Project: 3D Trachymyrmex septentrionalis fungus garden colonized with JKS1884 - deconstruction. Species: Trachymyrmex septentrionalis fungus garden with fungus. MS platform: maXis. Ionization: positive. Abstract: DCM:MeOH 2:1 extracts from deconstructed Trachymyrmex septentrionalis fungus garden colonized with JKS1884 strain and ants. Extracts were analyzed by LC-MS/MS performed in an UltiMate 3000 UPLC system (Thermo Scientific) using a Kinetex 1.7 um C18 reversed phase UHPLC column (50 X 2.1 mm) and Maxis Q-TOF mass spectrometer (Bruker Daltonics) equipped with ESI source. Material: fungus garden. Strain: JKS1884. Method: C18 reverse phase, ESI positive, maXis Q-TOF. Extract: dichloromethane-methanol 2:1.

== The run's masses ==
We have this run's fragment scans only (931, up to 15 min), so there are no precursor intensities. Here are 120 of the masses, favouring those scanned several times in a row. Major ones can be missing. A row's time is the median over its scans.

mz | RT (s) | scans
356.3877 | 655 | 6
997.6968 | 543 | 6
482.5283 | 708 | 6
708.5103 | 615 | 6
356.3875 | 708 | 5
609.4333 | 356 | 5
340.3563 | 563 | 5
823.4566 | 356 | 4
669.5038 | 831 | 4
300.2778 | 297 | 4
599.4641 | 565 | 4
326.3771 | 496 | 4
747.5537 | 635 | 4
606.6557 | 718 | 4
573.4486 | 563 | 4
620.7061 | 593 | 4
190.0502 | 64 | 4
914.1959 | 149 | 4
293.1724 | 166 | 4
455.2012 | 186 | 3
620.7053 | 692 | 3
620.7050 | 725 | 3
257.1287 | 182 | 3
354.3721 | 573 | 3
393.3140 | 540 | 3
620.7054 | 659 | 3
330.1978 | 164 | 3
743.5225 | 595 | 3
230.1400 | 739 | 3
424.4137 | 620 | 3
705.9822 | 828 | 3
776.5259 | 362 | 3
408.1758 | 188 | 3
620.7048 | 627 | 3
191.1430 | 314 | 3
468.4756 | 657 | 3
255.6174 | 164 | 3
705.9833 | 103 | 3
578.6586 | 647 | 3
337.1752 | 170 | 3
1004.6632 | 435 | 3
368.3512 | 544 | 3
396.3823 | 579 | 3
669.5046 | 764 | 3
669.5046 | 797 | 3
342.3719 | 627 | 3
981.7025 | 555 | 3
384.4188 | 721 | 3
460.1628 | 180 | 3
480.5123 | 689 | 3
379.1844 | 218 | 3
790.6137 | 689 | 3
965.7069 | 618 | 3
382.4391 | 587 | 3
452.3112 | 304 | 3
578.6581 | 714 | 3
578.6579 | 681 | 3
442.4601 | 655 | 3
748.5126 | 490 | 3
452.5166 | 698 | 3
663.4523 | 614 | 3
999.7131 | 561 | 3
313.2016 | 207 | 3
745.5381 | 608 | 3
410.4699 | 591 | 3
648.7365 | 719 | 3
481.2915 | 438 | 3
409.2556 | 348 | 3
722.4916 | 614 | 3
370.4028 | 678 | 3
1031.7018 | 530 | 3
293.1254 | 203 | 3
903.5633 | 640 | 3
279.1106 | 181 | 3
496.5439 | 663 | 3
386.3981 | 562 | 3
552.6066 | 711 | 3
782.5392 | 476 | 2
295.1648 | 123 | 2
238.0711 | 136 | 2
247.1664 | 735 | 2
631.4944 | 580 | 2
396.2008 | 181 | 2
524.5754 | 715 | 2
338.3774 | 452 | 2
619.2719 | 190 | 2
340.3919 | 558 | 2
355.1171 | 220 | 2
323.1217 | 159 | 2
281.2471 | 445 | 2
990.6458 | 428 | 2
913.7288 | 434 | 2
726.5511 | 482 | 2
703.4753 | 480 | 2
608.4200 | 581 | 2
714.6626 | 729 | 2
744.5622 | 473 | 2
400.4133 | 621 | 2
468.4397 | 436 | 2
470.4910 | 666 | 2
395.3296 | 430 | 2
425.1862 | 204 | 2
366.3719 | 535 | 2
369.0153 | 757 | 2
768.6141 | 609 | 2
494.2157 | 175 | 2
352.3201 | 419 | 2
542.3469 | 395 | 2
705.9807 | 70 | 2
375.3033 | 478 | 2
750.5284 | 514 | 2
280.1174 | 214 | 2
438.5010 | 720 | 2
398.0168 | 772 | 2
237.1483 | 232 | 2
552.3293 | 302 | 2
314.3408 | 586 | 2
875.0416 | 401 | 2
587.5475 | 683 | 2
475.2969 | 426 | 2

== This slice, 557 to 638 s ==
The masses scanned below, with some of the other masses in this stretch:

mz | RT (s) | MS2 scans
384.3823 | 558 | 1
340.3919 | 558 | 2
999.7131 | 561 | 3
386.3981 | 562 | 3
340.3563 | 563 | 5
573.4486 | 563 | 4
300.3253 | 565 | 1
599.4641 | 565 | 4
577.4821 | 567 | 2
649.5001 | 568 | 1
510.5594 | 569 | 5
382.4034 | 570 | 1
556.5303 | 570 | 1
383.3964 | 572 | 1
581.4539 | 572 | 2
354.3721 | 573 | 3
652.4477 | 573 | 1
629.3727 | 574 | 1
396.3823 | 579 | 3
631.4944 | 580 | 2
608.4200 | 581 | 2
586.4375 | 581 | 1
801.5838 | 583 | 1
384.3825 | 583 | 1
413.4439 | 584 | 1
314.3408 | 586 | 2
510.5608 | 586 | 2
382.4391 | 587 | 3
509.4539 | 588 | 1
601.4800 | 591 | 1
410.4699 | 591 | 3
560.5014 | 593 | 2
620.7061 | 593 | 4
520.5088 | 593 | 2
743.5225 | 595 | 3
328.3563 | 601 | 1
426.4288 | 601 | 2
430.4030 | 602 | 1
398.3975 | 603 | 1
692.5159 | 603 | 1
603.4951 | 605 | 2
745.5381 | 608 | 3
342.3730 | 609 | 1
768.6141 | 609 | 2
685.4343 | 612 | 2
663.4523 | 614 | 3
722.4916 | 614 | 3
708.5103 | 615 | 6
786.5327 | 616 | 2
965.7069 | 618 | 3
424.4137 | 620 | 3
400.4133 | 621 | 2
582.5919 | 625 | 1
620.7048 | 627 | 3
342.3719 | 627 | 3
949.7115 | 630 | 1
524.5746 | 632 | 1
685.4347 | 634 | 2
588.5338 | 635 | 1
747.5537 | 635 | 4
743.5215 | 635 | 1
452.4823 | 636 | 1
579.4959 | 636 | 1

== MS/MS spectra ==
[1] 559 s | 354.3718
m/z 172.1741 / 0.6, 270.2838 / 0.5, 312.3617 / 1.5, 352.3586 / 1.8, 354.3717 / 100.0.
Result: C23H48NO+; most likely C23H47NO as [M+H]+. No structure assigned.

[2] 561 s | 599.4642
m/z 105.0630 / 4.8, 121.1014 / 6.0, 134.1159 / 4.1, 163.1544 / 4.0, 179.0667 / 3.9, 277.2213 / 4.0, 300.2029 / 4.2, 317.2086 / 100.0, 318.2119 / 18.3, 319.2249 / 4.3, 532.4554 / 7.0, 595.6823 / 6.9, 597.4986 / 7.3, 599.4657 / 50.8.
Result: Best ion formula, uncertain: C38H63O5+. A better scan would help confirm this.

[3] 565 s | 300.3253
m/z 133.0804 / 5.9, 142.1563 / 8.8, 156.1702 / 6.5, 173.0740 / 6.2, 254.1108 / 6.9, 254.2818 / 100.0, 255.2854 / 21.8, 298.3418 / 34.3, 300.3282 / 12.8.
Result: Best ion formula, uncertain: C19H42NO+. May be an in-source fragment.

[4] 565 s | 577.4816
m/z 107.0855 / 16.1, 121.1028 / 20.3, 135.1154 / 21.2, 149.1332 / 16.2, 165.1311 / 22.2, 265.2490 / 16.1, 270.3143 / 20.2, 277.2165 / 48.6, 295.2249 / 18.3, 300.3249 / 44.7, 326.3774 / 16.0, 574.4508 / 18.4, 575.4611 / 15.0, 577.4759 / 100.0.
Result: By mass alone: 149.1332 C11H17+, 107.0855 C8H11+.

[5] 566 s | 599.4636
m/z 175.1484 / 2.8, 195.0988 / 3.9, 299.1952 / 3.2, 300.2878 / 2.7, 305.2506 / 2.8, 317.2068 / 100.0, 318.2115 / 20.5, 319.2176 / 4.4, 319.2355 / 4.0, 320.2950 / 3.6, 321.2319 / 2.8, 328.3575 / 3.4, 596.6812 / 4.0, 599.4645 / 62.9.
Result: Best ion formula, uncertain: C38H63O5+. A better scan would help confirm this. Much of the strong signal is not assigned to this ion.

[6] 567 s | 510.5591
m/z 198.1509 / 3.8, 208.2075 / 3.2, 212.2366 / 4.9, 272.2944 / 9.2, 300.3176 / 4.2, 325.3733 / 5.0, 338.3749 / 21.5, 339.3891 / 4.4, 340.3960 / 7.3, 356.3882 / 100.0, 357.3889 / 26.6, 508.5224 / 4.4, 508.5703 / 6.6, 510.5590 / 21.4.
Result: Best ion formula, uncertain: C34H72NO+. Confidence 0.72.
Peaks:
  212.2366 = C14H30N+
  272.2944 = C17H38NO+
  340.3960 = C23H50N+
  356.3882 = C23H50NO+
  510.5590 = precursor

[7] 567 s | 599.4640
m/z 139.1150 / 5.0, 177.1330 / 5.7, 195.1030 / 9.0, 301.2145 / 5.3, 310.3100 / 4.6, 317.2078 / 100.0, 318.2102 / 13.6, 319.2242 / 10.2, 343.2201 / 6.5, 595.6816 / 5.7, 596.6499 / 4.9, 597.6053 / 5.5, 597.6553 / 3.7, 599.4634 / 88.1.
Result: Best ion formula, uncertain: C36H64NaO5+. Confidence 0.74.
Peaks:
  195.1030 = C11H15O3+
  301.2145 = C18H30NaO2+
  317.2078 = C18H30NaO3+
  319.2242 = C18H32NaO3+
  599.4634 = precursor

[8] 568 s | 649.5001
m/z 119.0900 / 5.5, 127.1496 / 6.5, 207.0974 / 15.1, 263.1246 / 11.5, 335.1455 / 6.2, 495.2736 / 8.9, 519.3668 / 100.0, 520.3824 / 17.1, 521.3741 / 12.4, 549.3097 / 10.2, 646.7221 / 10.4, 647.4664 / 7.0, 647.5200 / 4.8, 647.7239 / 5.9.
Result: Best ion formula, uncertain: C37H70NaO7+. A better scan would help confirm this. Confidence 0.74.
Peaks:
  263.1246 = C13H20NaO4+
  519.3668 = C29H52NaO6+

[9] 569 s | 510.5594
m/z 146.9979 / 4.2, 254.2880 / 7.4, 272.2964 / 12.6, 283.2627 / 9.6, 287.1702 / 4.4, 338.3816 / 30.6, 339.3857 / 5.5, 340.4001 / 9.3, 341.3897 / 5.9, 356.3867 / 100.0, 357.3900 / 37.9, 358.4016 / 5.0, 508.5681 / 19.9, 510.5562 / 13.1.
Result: Best ion formula, uncertain: C34H72NO+. A better scan would help confirm this.

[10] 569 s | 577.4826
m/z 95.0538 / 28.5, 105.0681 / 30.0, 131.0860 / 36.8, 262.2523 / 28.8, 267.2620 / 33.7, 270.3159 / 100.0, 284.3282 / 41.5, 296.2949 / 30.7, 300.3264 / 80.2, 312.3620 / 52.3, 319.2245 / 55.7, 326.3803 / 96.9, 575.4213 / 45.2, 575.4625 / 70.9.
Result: Best ion formula, uncertain: C36H65O5+. A better scan would help confirm this. Much of the strong signal is not assigned to this ion.

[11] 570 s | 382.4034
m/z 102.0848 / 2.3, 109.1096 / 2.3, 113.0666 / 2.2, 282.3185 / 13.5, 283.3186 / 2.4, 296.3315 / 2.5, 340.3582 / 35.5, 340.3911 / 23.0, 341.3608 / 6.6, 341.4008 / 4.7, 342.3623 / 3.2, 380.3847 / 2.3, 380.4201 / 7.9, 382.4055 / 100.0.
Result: Best ion formula, uncertain: C25H52NO+. A better scan would help confirm this.

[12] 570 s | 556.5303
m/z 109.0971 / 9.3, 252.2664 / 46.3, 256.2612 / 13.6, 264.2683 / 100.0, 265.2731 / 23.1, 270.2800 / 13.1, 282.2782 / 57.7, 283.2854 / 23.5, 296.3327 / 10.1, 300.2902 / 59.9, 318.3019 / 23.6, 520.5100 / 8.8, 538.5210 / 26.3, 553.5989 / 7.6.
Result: A weak lead: Cer 34:0;O3, C34H69NO4, [M+H]+. Confidence 0.56.
Peaks:
  264.2683 = C18H34N+
  270.2800 = C17H36NO+
  282.2782 = C18H36NO+
  296.3327 = C20H42N+
  300.2902 = C18H38NO2+
  318.3019 = C18H40NO3+
  520.5100 = C34H66NO2+ (loss of 2 H2O)
  538.5210 = C34H68NO3+ (loss of H2O)

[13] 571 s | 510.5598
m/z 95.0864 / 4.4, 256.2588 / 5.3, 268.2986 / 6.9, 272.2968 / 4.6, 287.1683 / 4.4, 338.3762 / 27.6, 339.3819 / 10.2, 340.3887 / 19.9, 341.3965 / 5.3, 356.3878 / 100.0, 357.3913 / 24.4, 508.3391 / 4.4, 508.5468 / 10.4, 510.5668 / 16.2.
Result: Best ion formula, uncertain: C34H72NO+. A better scan would help confirm this. Confidence 0.80.
Peaks:
  95.0864 = C7H11+
  272.2968 = C17H38NO+
  356.3878 = C23H50NO+
  510.5668 = precursor

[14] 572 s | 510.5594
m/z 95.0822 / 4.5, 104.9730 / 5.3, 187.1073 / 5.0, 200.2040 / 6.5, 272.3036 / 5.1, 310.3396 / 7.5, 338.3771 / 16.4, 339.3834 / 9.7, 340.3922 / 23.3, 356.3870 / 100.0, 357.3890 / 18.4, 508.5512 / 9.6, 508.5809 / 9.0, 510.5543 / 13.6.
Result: Best ion formula, uncertain: C34H72NO+. A better scan would help confirm this.

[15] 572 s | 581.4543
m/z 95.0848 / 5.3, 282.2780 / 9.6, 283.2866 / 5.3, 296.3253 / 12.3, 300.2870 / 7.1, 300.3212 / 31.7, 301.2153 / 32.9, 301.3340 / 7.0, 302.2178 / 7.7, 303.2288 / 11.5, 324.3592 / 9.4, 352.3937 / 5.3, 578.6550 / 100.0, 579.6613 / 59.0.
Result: Best ion formula, uncertain: C36H62NaO4+. This ion alone may not settle the call. Much of the strong signal is not assigned to this ion.

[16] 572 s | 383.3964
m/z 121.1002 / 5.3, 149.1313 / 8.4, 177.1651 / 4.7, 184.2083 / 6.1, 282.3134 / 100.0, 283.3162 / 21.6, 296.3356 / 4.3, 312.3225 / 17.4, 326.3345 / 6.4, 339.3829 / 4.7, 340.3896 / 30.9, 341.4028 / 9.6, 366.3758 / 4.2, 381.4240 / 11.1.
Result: Best ion formula, uncertain: C24H51N2O+. A better scan would help confirm this.

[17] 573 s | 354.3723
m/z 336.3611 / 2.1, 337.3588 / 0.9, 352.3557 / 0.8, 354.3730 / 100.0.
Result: Best ion formula, uncertain: C23H48NO+. A better scan would help confirm this.

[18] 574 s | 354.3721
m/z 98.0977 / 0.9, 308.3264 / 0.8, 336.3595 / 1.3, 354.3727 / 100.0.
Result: Best ion formula, uncertain: C23H48NO+. A better scan would help confirm this.

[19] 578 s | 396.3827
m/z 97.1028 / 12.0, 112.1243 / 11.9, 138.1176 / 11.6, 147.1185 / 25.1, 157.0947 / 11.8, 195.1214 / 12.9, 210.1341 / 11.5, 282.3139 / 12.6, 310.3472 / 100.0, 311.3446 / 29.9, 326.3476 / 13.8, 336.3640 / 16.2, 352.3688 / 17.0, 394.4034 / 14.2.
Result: Best ion formula, uncertain: C25H50NO2+.

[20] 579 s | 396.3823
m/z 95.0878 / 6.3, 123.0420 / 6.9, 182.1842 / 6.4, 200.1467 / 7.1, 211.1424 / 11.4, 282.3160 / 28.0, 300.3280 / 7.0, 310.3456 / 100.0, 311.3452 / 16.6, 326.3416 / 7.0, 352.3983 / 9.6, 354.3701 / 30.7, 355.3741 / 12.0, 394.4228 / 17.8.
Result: Best ion formula, uncertain: C25H50NO2+.

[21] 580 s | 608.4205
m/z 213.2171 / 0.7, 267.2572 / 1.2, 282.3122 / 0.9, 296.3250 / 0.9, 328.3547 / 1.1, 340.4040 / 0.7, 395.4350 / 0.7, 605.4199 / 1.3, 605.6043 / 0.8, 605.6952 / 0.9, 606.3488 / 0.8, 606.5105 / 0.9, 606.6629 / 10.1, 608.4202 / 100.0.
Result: Best ion formula, uncertain: C36H60NNaO3P+. This ion alone may not settle the call.

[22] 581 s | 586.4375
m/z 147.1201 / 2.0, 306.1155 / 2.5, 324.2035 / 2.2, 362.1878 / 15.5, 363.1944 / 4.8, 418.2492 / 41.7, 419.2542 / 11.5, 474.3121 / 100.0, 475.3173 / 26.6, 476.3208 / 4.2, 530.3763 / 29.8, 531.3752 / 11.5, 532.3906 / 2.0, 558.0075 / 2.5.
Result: C36H61NO3P+; most likely C36H60NO3P as [M+H]+. No structure assigned. Confidence 0.82. Class: Benzene and substituted derivatives.
Peaks:
  362.1878 = C20H29NO3P+
  418.2492 = C24H37NO3P+
  474.3121 = C28H45NO3P+
  530.3763 = C32H53NO3P+ (loss of C4H8)
Ranked candidates for C36H60NO3P [M+H]+:
  CCCCN(CCCC)P(=O)(Oc1ccc(C(C)(C)C)cc1C(C)(C)C)Oc1ccc(C(C)(C)C)cc1C(C)(C)C (in silico) 0.11
  CC(C)(C)c1cc(C(C)(C)C)c(OP(N)(=O)Oc2c(C(C)(C)C)cc(C(C)(C)C)cc2C(C)(C)C)c(C(C)(C)C)c1 (in silico) 0.03
  something else 0.86

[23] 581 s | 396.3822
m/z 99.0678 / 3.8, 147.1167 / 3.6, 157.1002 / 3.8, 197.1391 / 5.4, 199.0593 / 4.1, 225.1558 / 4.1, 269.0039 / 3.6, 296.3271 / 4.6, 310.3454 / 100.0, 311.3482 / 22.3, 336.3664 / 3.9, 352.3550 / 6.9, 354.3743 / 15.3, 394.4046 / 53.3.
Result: Best ion formula, uncertain: C25H50NO2+. A better scan would help confirm this.

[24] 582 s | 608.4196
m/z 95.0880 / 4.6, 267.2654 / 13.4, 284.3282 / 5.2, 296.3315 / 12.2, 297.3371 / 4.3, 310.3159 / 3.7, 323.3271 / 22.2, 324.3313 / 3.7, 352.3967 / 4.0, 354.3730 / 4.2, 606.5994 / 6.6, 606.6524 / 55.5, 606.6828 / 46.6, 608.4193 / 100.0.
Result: Elutes with scan 22, and together they fit one molecule, C36H60NO3P, as [M+H]+ there and [M+Na]+ here. The ion is then C36H60NNaO3P+.

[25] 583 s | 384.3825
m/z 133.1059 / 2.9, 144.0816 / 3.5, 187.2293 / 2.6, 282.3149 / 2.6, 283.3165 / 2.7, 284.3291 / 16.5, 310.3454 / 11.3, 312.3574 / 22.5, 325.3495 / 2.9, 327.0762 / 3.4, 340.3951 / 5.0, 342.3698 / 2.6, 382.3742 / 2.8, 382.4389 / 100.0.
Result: The ion is C24H50NO2+. A better scan would help confirm this. Much of the strong signal is not assigned to this ion.

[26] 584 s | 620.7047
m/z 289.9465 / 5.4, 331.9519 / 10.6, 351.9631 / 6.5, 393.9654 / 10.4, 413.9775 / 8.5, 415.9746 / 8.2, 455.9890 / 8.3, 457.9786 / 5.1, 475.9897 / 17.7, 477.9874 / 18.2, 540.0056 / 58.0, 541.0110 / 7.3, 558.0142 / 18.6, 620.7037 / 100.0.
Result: Reads as inorganic or metal-containing ion. Confidence 0.80.

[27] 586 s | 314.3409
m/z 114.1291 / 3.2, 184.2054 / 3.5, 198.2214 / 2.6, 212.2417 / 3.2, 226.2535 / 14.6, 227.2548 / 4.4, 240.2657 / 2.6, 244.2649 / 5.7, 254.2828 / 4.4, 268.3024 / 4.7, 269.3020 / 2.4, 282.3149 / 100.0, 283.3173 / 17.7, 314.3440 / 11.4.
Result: Precursor loses CH4O to 282.3149. Candidate ion formulas, none certain: C20H44NO+ 0.66. Top candidate: [M+H]+ of C20H43NO. Assuming C20H44NO+: peaks explained: 282.3149 C19H40N+, 244.2649 C15H34NO+, 226.2535 C15H32N+.

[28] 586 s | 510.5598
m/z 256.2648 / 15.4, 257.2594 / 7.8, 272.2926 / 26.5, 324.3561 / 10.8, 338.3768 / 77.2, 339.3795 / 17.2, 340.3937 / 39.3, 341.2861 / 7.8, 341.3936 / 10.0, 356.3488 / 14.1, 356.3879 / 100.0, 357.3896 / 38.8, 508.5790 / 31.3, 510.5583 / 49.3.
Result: Best ion formula, uncertain: C34H72NO+.

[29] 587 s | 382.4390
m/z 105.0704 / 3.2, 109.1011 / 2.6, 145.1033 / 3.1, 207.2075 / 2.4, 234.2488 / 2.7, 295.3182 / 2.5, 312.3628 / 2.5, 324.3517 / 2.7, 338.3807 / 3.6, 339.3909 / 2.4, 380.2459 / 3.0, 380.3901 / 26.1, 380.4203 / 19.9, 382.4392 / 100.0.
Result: Best ion formula, uncertain: C26H56N+. A better scan would help confirm this.

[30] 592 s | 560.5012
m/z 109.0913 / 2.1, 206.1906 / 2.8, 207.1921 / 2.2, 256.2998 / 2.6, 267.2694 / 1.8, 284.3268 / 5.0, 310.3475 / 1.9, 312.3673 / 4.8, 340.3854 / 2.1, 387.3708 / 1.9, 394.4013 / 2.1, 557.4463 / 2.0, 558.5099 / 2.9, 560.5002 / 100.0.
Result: The ion is C34H67NNaO3+. This ion alone may not settle the call.

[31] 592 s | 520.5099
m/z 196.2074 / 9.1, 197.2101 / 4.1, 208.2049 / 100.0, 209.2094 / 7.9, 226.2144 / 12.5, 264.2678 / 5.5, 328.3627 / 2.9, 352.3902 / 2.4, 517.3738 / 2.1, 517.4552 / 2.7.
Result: Best ion formula, uncertain: C34H66NO2+. A better scan would help confirm this.

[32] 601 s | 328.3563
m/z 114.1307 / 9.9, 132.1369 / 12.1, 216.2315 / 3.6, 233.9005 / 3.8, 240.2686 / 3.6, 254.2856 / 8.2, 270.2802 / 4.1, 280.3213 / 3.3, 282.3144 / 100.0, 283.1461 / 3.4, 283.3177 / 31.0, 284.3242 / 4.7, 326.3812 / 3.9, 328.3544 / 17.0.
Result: The ion is C21H46NO+. A better scan would help confirm this.

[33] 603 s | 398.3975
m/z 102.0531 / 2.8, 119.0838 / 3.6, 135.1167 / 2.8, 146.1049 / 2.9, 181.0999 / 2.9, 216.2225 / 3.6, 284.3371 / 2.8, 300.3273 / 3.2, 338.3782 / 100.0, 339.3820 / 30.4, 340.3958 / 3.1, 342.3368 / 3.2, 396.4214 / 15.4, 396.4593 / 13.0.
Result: Best ion formula, uncertain: C25H52NO2+. A better scan would help confirm this. Confidence 0.77.
Peaks:
  338.3782 = C23H48N+ (loss of C2H4O2)

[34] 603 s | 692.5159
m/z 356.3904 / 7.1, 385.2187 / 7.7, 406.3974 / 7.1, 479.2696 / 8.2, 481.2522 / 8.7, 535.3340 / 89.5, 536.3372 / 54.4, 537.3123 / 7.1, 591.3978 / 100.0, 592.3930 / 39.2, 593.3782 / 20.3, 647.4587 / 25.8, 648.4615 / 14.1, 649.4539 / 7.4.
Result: Precursor loses C2H7N to 647.4587. Candidate ion formulas, none certain: C37H76NO6P2+ 0.09.

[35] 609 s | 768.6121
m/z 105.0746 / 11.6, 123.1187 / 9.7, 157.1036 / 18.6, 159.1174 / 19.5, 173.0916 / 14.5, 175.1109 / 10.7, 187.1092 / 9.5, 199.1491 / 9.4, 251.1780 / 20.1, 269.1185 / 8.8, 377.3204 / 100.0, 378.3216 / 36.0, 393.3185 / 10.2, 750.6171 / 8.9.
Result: Best ion formula, uncertain: C48H82NO6+. Confidence 0.82.
Peaks:
  159.1174 = C12H15+
  199.1491 = C15H19+
  269.1185 = C17H17O3+
  377.3204 = C28H41+

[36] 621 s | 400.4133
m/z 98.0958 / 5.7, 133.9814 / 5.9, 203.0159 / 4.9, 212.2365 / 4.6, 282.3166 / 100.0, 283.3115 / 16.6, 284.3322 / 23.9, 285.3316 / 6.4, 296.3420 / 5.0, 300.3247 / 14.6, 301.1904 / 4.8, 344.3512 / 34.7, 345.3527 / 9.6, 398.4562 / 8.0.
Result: Precursor loses C4H8 to 344.3512. Candidate ion formulas, none certain: C25H54NO2+ 0.52. Top candidate: [M+H]+ of C25H53NO2. Assuming C25H54NO2+: peaks explained: 344.3512 C21H46NO2+, 284.3322 C19H42N+, 282.3166 C19H40N+, 212.2365 C14H30N+, 98.0958 C6H12N+.

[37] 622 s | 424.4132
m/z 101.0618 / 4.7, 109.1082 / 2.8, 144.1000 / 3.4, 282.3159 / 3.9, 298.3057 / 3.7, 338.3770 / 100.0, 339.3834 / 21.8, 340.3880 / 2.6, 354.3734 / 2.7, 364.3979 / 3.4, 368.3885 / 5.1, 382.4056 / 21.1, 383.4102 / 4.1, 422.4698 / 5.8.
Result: Best ion formula, uncertain: C27H54NO2+. A better scan would help confirm this. Confidence 0.69.
Peaks:
  338.3770 = C23H48N+ (loss of C4H6O2)
  368.3885 = C24H50NO+ (loss of C3H4O)
  382.4056 = C25H52NO+ (loss of C2H2O)

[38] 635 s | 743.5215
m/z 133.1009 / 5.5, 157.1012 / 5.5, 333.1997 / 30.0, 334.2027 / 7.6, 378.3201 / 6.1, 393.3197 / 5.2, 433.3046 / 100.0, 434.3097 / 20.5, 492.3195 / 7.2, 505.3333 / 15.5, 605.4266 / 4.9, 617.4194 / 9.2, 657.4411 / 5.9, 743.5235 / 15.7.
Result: By mass alone: 157.1012 C12H13+, 133.1009 C10H13+.

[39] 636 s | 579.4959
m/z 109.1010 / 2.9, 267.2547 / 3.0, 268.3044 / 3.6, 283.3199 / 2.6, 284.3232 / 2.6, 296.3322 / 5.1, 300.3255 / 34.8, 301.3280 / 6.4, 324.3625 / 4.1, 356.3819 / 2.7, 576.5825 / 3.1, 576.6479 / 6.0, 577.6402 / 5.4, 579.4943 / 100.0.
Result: By mass alone: 109.1010 C8H13+.

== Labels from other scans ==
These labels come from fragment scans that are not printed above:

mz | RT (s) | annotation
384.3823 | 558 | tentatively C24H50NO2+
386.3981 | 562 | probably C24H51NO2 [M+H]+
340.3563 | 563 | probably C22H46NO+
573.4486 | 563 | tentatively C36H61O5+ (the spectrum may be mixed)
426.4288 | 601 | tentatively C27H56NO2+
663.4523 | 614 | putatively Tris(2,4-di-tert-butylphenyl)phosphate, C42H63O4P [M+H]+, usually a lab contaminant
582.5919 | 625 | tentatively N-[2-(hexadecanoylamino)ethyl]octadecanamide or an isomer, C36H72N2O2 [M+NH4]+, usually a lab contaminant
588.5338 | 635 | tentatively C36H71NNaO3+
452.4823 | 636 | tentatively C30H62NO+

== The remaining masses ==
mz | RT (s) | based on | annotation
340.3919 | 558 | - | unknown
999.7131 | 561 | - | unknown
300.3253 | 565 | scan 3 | tentatively C19H42NO+
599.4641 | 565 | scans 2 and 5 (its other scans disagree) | tentatively C38H63O5+
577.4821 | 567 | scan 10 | tentatively C36H65O5+ (the spectrum may be mixed)
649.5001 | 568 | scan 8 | tentatively C37H70NaO7+
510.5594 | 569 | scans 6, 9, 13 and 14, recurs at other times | tentatively C34H72NO+ (perhaps background, or a peak's tail)
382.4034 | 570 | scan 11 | tentatively C25H52NO+
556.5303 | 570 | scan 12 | tentatively Cer 34:0;O3, C34H69NO4 [M+H]+
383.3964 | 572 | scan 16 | tentatively C24H51N2O+
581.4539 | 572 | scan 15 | tentatively C36H62NaO4+ (the spectrum may be mixed)
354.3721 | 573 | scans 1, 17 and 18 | probably C23H47NO [M+H]+
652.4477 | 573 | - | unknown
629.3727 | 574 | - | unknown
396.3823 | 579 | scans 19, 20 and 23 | tentatively C25H50NO2+
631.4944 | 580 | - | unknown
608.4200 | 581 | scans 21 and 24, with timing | probably [M+Na]+ of the molecule that gives 586.4375 (C36H60NO3P)
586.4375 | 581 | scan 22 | probably C36H60NO3P [M+H]+
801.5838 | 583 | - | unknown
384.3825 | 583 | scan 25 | probably C24H50NO2+ (the spectrum may be mixed)
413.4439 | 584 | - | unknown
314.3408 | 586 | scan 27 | unknown
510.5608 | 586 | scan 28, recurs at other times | tentatively C34H72NO+ (perhaps background, or a peak's tail)
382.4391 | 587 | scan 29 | tentatively C26H56N+
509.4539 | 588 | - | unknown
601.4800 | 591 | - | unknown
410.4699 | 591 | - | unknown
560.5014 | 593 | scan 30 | probably C34H67NNaO3+
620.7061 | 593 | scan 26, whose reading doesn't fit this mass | unknown
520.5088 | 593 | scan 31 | tentatively C34H66NO2+
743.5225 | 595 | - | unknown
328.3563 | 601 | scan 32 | probably C21H46NO+
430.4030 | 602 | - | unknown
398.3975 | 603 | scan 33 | tentatively C25H52NO2+
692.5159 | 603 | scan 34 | unknown
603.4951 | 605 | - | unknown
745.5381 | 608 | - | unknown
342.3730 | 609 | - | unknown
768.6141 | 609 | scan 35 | tentatively C48H82NO6+
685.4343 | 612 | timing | probably [M+Na]+ of the molecule that gives 663.4523 (putatively Tris(2,4-di-tert-butylphenyl)phosphate), usually a lab contaminant
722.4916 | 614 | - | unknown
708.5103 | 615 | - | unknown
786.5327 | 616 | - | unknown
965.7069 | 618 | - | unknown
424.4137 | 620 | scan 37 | tentatively C27H54NO2+
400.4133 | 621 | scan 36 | unknown
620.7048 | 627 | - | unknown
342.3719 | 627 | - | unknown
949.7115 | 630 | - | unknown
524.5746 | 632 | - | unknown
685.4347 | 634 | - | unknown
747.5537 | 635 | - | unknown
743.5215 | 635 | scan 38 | unknown
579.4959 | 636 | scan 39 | unknown

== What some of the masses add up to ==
- At 581 s, 2 masses probably come from one molecule, C36H60NO3P: 586.4375 [M+H]+ and 608.4200 [M+Na]+.
- At 614 s, 2 masses probably come from one molecule, putatively Tris(2,4-di-tert-butylphenyl)phosphate (C42H63O4P), usually a lab contaminant: 663.4523 [M+H]+ and 685.4343 [M+Na]+.